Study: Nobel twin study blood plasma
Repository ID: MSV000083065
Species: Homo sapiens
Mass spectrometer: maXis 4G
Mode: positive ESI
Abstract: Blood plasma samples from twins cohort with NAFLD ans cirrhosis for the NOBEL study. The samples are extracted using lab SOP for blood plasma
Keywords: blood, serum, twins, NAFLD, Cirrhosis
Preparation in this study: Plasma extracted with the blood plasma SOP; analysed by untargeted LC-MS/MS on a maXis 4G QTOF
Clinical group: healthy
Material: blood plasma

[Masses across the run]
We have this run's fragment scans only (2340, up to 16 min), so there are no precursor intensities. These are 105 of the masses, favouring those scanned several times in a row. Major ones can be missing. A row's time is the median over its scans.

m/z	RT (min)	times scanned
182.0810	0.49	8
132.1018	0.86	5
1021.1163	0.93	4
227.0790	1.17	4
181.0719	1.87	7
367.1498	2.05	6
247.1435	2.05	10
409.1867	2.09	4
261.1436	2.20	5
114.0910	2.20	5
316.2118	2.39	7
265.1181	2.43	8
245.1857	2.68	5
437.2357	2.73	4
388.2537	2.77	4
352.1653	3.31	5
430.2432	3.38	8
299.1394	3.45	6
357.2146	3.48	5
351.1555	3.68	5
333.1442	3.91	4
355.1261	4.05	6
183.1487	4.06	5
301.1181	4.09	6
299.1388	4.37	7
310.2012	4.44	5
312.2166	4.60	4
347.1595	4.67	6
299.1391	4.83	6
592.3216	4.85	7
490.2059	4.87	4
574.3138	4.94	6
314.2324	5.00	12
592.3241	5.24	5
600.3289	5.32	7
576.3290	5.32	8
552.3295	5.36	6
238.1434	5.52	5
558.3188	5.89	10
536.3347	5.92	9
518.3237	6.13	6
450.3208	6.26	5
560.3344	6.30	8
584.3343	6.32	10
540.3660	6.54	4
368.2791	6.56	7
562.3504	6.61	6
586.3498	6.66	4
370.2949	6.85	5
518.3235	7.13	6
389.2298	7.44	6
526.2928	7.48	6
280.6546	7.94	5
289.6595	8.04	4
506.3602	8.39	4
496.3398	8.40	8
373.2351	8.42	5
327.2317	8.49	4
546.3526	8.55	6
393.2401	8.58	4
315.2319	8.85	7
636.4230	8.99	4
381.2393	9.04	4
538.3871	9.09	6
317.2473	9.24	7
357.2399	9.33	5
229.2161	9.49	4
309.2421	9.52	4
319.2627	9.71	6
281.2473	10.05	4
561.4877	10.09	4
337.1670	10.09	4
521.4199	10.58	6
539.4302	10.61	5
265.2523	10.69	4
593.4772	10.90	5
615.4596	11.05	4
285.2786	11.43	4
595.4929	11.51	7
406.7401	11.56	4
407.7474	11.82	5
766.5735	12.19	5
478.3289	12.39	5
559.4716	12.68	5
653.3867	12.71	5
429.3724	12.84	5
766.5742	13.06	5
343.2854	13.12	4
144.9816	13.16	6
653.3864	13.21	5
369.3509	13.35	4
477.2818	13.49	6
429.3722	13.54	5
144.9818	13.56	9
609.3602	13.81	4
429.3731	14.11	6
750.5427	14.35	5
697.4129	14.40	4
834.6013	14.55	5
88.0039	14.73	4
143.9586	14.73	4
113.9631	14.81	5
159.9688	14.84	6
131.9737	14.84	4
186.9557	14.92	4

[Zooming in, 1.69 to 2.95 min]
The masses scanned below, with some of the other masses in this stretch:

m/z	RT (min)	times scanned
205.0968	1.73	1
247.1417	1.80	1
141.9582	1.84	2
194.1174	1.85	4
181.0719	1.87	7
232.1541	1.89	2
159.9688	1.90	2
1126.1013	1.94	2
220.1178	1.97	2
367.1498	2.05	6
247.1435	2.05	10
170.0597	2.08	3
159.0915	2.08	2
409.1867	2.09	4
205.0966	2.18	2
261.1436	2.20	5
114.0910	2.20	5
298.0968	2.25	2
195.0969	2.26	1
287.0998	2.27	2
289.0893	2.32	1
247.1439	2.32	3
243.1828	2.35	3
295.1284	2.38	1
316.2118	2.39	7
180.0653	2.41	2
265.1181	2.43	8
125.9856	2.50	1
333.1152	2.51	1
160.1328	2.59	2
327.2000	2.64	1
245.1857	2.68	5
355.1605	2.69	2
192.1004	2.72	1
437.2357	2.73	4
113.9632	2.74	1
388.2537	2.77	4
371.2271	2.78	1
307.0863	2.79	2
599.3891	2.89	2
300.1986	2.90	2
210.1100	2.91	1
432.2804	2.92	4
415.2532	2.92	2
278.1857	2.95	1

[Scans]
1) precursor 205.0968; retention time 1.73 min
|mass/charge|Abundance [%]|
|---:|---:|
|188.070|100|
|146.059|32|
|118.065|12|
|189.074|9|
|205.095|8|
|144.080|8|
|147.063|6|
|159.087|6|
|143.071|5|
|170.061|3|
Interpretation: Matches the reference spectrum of Tryptophan. Formula C11H12N2O2, ion [M+H]+, structure NC(Cc1c[nH]c2ccccc12)C(=O)O. Could also be O=C(O)CNCc1c[nH]c2ccccc12. Belongs to Organoheterocyclic compounds > Indoles and derivatives.
Annotated peaks:
- 205.095 C11H13N2O2+ (precursor)
- 188.070 C11H10NO2+ loss of NH3
- 146.059 C9H8NO+ loss of C2H5NO
- 144.080 C10H10N+ loss of CH3NO2
- 118.065 C8H8N+ loss of C3H5NO2

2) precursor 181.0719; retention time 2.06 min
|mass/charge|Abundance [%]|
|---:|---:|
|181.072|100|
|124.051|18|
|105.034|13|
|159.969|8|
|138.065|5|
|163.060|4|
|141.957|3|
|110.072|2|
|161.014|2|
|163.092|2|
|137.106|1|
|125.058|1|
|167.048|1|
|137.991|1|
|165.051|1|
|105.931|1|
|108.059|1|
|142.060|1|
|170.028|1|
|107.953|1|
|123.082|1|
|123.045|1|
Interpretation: C7H9N4O2+; most likely C7H8N4O2 as [M+H]+. No structure assigned. Estimated probability 0.96.
Annotated peaks:
- 181.072 C7H9N4O2+ (precursor)
- 163.060 C7H7N4O+ loss of H2O
- 142.060 C5H8N3O2+ loss of C2HN
- 138.065 C6H8N3O+ loss of HNCO
- 124.051 C5H6N3O+ loss of C2H3NO
- 110.072 C5H8N3+ loss of C2HNO2
Possible structures for C7H8N4O2 [M+H]+ (probability):
- Paraxanthine, Cn1c(O)nc2ncn(C)c2c1=O 0.36
- Theophylline, Cn1c(=O)c2[nH]cnc2n(C)c1=O 0.22
- Cn1c2ncnc-2c(O)n(C)c1=O 0.13
- other 0.29

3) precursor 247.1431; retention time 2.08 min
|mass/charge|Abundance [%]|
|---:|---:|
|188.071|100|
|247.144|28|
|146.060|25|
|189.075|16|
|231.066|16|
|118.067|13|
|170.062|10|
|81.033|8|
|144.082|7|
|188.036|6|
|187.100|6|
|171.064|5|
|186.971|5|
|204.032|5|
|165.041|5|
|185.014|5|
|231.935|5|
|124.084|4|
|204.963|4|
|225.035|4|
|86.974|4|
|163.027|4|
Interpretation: The ion is C14H19N2O2+. Estimated probability 0.93.
Annotated peaks:
- 247.144 C14H19N2O2+ (precursor)
- 188.071 C11H10NO2+ loss of C3H9N
- 146.060 C9H8NO+
- 81.033 C5H5O+

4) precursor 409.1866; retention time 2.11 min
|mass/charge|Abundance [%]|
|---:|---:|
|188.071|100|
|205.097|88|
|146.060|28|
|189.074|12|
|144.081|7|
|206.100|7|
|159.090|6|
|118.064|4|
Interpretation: The ion is C22H25N4O4+. Estimated probability 0.99. Likely class: Indoles and derivatives.
Annotated peaks:
- 205.097 C11H13N2O2+
- 188.071 C11H10NO2+
- 159.090 C10H11N2+
- 146.060 C9H8NO+
- 144.081 C10H10N+
- 118.064 C8H8N+

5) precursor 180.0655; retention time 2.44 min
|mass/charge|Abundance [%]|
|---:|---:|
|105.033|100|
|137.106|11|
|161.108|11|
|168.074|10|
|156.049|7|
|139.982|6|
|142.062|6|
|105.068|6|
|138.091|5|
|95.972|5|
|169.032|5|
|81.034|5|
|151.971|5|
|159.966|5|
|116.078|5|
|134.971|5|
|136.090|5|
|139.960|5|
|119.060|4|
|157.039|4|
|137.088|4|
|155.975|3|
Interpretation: The ion is C9H10NO3+. Estimated probability 0.92.
Annotated peaks:
- 105.033 C7H5O+ loss of C2H5NO2
- 81.034 C5H5O+ loss of C4H5NO2

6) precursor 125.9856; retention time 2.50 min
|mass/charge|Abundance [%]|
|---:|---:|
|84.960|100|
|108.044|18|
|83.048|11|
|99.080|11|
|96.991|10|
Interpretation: Reads as inorganic or metal-containing ion. A better scan would help confirm this. Estimated probability 0.75.

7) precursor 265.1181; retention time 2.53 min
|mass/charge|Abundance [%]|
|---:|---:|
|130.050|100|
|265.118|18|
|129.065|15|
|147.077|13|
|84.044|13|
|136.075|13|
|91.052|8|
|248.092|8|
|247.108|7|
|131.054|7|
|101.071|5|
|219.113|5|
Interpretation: Level 2: Phenylacetylglutamine | C13H16N2O4 | [M+H]+ | N=C(O)CCC(N=C(O)Cc1ccccc1)C(=O)O. (Carboxylic acids and derivatives).
Annotated peaks:
- 265.118 C13H17N2O4+ (precursor)
- 248.092 C13H14NO4+ loss of NH3
- 247.108 C13H15N2O3+ loss of H2O
- 219.113 C12H15N2O2+ loss of CH2O2
- 136.075 C8H10NO+ (piece *N=C(O)Cc1ccccc1)
- 130.050 C5H8NO3+ (piece *C(CCC(=N)O)C(=O)O)
- 129.065 C5H9N2O2+
- 101.071 C4H9N2O+
- 84.044 C4H6NO+

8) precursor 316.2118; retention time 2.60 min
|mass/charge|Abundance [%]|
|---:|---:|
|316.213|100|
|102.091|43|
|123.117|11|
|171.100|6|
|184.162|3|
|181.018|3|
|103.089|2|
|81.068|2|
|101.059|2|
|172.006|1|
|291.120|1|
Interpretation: By mass alone: 123.117 C9H15+, 102.091 C5H12NO+. Tentative formulas, best first: C16H30NO5+ 0.49.

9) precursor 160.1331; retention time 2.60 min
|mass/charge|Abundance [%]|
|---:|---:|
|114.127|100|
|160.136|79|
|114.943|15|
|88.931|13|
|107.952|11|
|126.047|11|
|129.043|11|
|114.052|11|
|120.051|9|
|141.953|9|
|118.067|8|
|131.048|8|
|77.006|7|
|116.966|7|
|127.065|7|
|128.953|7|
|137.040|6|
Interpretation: Mass differences fit CH2O2 to 114.127. By mass alone: 114.127 C7H16N+. Tentative formulas, best first: C8H18NO2+ 0.09.

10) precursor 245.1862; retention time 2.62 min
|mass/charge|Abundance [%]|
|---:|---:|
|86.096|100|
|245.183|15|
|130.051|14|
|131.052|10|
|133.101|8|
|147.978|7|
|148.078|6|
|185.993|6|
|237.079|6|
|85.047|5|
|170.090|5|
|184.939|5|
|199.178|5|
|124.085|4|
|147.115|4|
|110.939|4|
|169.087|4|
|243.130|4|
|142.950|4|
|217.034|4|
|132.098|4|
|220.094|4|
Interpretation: C12H25N2O3+; most likely C12H24N2O3 as [M+H]+. No structure assigned. Estimated probability 0.90. Likely class: Carboxylic acids and derivatives.
Annotated peaks:
- 245.183 C12H25N2O3+ (precursor)
- 133.101 C10H13+
- 86.096 C5H12N+
Possible structures for C12H24N2O3 [M+H]+ (probability):
- Leucylleucine, CC(C)CC(N)C(=O)NC(CC(C)C)C(=O)O 0.26
- H-Leu-Ile-OH, CCC(C)C(NC(=O)C(N)CC(C)C)C(=O)O 0.11
- H-Ile-Leu-OH, CCC(C)C(N)C(=O)NC(CC(C)C)C(=O)O 0.04
- Isoleucylisoleucine, CCC(C)C(N)C(=O)NC(C(=O)O)C(C)CC 0.04
- other 0.55

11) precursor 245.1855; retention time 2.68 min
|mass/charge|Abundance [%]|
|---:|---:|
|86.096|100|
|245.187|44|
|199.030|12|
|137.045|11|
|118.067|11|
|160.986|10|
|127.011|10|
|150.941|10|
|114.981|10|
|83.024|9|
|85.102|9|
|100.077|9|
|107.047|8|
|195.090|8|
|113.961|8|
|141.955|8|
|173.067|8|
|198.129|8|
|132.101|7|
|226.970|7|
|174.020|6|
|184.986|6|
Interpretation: C12H25N2O3+; most likely C12H24N2O3 as [M+H]+. No structure assigned. Estimated probability 0.82. Likely class: Carboxylic acids and derivatives.
Annotated peaks:
- 245.187 C12H25N2O3+ (precursor)
- 132.101 C6H14NO2+
- 86.096 C5H12N+
- 85.102 C6H13+
- 83.024 C3H3N2O+
Possible structures for C12H24N2O3 [M+H]+ (probability):
- Leucylleucine, CC(C)CC(N)C(=O)NC(CC(C)C)C(=O)O 0.13
- H-Leu-Ile-OH, CCC(C)C(NC(=O)C(N)CC(C)C)C(=O)O 0.06
- other 0.81

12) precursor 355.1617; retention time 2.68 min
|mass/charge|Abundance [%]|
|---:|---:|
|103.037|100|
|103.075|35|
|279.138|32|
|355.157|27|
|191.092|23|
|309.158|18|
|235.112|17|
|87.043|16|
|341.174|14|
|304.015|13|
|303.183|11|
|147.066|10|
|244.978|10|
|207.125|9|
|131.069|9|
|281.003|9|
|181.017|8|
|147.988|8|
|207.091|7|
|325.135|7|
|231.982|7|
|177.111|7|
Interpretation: By mass alone: 87.043 C4H7O2+.

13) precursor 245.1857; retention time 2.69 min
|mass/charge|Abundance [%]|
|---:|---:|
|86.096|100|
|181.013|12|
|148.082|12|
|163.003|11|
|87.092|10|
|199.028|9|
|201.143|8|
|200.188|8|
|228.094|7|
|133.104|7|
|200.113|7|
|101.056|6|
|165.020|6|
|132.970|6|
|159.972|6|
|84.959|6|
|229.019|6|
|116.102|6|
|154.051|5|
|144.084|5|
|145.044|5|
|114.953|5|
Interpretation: C12H25N2O3+; most likely C12H24N2O3 as [M+H]+. No structure assigned. Estimated probability 0.90. Likely class: Carboxylic acids and derivatives.
Annotated peaks:
- 87.092 C4H11N2+
- 86.096 C5H12N+
Possible structures for C12H24N2O3 [M+H]+ (probability):
- Leucylleucine, CC(C)CC(N)C(=O)NC(CC(C)C)C(=O)O 0.11
- H-Leu-Ile-OH, CCC(C)C(NC(=O)C(N)CC(C)C)C(=O)O 0.05
- other 0.84

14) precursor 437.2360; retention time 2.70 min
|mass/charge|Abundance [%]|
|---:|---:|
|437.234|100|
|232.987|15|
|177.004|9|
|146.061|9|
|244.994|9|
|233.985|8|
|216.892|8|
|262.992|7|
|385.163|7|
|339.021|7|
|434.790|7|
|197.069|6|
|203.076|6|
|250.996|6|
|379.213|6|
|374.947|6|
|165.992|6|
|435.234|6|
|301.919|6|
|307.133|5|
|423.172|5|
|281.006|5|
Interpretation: The ion is C18H38NaO10+. Another ion of the same compound would help confirm this.

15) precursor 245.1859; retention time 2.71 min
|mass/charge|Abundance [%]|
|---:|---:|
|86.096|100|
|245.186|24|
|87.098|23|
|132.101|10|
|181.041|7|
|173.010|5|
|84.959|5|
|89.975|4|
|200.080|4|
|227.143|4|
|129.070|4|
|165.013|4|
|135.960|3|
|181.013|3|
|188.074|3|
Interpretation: C12H25N2O3+; most likely C12H24N2O3 as [M+H]+. No structure assigned. Estimated probability 0.84. Likely class: Carboxylic acids and derivatives. A better scan would help confirm this.
Annotated peaks:
- 245.186 C12H25N2O3+ (precursor)
- 132.101 C6H14NO2+
- 86.096 C5H12N+
Possible structures for C12H24N2O3 [M+H]+ (probability):
- Leucylleucine, CC(C)CC(N)C(=O)NC(CC(C)C)C(=O)O 0.24
- H-Leu-Ile-OH, CCC(C)C(NC(=O)C(N)CC(C)C)C(=O)O 0.09
- H-Ile-Leu-OH, CCC(C)C(N)C(=O)NC(CC(C)C)C(=O)O 0.04
- other 0.63

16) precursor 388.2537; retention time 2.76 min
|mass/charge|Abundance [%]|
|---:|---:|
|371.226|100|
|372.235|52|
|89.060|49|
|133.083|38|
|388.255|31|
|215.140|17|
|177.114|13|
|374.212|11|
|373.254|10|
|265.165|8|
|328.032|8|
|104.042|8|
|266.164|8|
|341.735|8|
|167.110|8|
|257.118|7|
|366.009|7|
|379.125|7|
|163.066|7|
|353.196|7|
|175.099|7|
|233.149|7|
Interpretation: Likely Octaethylene glycol, OCCOCCOCCOCCOCCOCCOCCOCCO (C16H34O9, [M+NH4]+).

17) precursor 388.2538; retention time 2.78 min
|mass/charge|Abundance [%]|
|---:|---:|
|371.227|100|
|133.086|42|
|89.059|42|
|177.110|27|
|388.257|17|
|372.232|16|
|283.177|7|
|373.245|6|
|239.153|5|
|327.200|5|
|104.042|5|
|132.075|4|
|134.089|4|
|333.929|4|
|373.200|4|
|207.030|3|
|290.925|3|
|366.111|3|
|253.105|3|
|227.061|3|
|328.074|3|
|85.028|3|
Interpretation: Likely Octaethylene glycol, OCCOCCOCCOCCOCCOCCOCCOCCO (C16H34O9, [M+NH4]+). A better scan would help confirm this. Estimated probability 0.79.
Annotated peaks:
- 388.257 C16H38NO9+ (precursor)
- 371.227 C16H35O9+ loss of NH3
- 327.200 C14H31O8+ (piece *OCCOCCOCCOCCOCCOCCOCCO)
- 133.086 C6H13O3+ (piece *CCOCCOCCO)
- 89.059 C4H9O2+ (piece *CCOCCO)
Possible structures for C16H34O9 [M+NH4]+ (probability):
- Octaethylene glycol, OCCOCCOCCOCCOCCOCCOCCOCCO 0.79
- other 0.21

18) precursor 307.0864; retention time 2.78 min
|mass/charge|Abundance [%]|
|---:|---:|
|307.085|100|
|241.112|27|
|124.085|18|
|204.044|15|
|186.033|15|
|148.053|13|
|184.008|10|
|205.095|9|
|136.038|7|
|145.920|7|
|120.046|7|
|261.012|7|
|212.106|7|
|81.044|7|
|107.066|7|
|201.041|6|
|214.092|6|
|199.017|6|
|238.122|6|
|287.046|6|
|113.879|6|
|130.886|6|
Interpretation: Best ion formula, uncertain: C13H15N4O3S+.

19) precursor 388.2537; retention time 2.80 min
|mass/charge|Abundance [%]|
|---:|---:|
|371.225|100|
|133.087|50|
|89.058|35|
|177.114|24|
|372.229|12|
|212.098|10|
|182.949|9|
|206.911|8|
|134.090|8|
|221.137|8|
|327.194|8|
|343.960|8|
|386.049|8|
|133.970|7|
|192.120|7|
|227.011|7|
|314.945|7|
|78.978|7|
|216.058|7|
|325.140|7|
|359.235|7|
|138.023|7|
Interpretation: Best ion formula, uncertain: C16H38NO9+. Estimated probability 0.74.
Annotated peaks:
- 371.225 C16H35O9+ loss of NH3
- 177.114 C11H15NO+•

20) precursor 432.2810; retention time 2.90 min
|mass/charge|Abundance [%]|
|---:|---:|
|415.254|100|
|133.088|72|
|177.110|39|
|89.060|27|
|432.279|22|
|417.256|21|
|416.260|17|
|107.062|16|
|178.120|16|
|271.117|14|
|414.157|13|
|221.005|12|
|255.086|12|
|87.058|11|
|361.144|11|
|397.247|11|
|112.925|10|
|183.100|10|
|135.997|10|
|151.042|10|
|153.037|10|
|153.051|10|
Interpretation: Mass differences fit NH3 to 415.254.

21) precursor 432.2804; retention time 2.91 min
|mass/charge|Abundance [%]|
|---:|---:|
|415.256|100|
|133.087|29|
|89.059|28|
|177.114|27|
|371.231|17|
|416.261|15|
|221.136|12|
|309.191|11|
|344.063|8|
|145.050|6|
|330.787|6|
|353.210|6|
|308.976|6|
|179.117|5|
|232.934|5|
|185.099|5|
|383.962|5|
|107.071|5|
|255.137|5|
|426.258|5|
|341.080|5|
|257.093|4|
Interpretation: Best ion formula, uncertain: C18H42NO10+. Another ion of the same compound would help confirm this.

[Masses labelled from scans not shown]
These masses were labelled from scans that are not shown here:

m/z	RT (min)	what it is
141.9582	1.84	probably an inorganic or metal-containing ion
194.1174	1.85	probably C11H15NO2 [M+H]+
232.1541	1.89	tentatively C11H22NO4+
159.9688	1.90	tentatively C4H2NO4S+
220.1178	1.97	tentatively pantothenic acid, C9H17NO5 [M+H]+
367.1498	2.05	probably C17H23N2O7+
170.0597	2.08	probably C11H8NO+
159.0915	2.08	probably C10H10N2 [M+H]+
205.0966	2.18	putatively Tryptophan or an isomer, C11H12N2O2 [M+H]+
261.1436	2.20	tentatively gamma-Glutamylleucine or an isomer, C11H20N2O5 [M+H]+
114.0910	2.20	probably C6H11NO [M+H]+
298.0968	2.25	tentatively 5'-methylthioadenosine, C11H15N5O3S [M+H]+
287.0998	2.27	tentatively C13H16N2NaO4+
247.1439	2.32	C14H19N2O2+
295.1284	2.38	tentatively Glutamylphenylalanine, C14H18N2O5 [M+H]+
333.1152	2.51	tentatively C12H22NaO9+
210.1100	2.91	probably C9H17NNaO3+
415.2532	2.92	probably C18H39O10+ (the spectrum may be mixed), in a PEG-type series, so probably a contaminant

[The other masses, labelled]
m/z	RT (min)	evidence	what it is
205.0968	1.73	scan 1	putatively Tryptophan or an isomer, C11H12N2O2 [M+H]+
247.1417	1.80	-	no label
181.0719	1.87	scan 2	probably C7H8N4O2 [M+H]+
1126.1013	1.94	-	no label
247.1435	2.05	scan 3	C14H19N2O2+
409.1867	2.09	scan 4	C22H25N4O4+
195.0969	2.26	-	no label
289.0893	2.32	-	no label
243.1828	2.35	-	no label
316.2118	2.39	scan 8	no label
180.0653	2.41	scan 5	C9H10NO3+
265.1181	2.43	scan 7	putatively Phenylacetylglutamine, C13H16N2O4 [M+H]+
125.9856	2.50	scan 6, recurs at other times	probably an inorganic or metal-containing ion (perhaps background, or a peak's tail)
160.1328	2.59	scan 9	no label
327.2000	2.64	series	probably a PEG-type polymer or detergent, one of a series with steps of C2H4O
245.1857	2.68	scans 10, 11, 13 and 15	probably C12H24N2O3 [M+H]+
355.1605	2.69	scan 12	no label
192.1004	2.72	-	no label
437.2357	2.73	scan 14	probably C18H38NaO10+
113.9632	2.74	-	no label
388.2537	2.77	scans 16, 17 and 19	likely Octaethylene glycol, C16H34O9 [M+NH4]+, usually a lab contaminant
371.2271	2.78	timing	probably [M+H]+ of the molecule that gives 388.2537 (likely Octaethylene glycol), usually a lab contaminant
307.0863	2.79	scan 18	tentatively C13H15N4O3S+
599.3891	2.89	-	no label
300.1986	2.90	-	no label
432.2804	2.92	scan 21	tentatively C18H42NO10+
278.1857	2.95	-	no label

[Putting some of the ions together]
- At 2.77 min, 2 masses probably come from one molecule, likely Octaethylene glycol (C16H34O9), usually a lab contaminant: 388.2537 [M+NH4]+ and 371.2271 [M+H]+.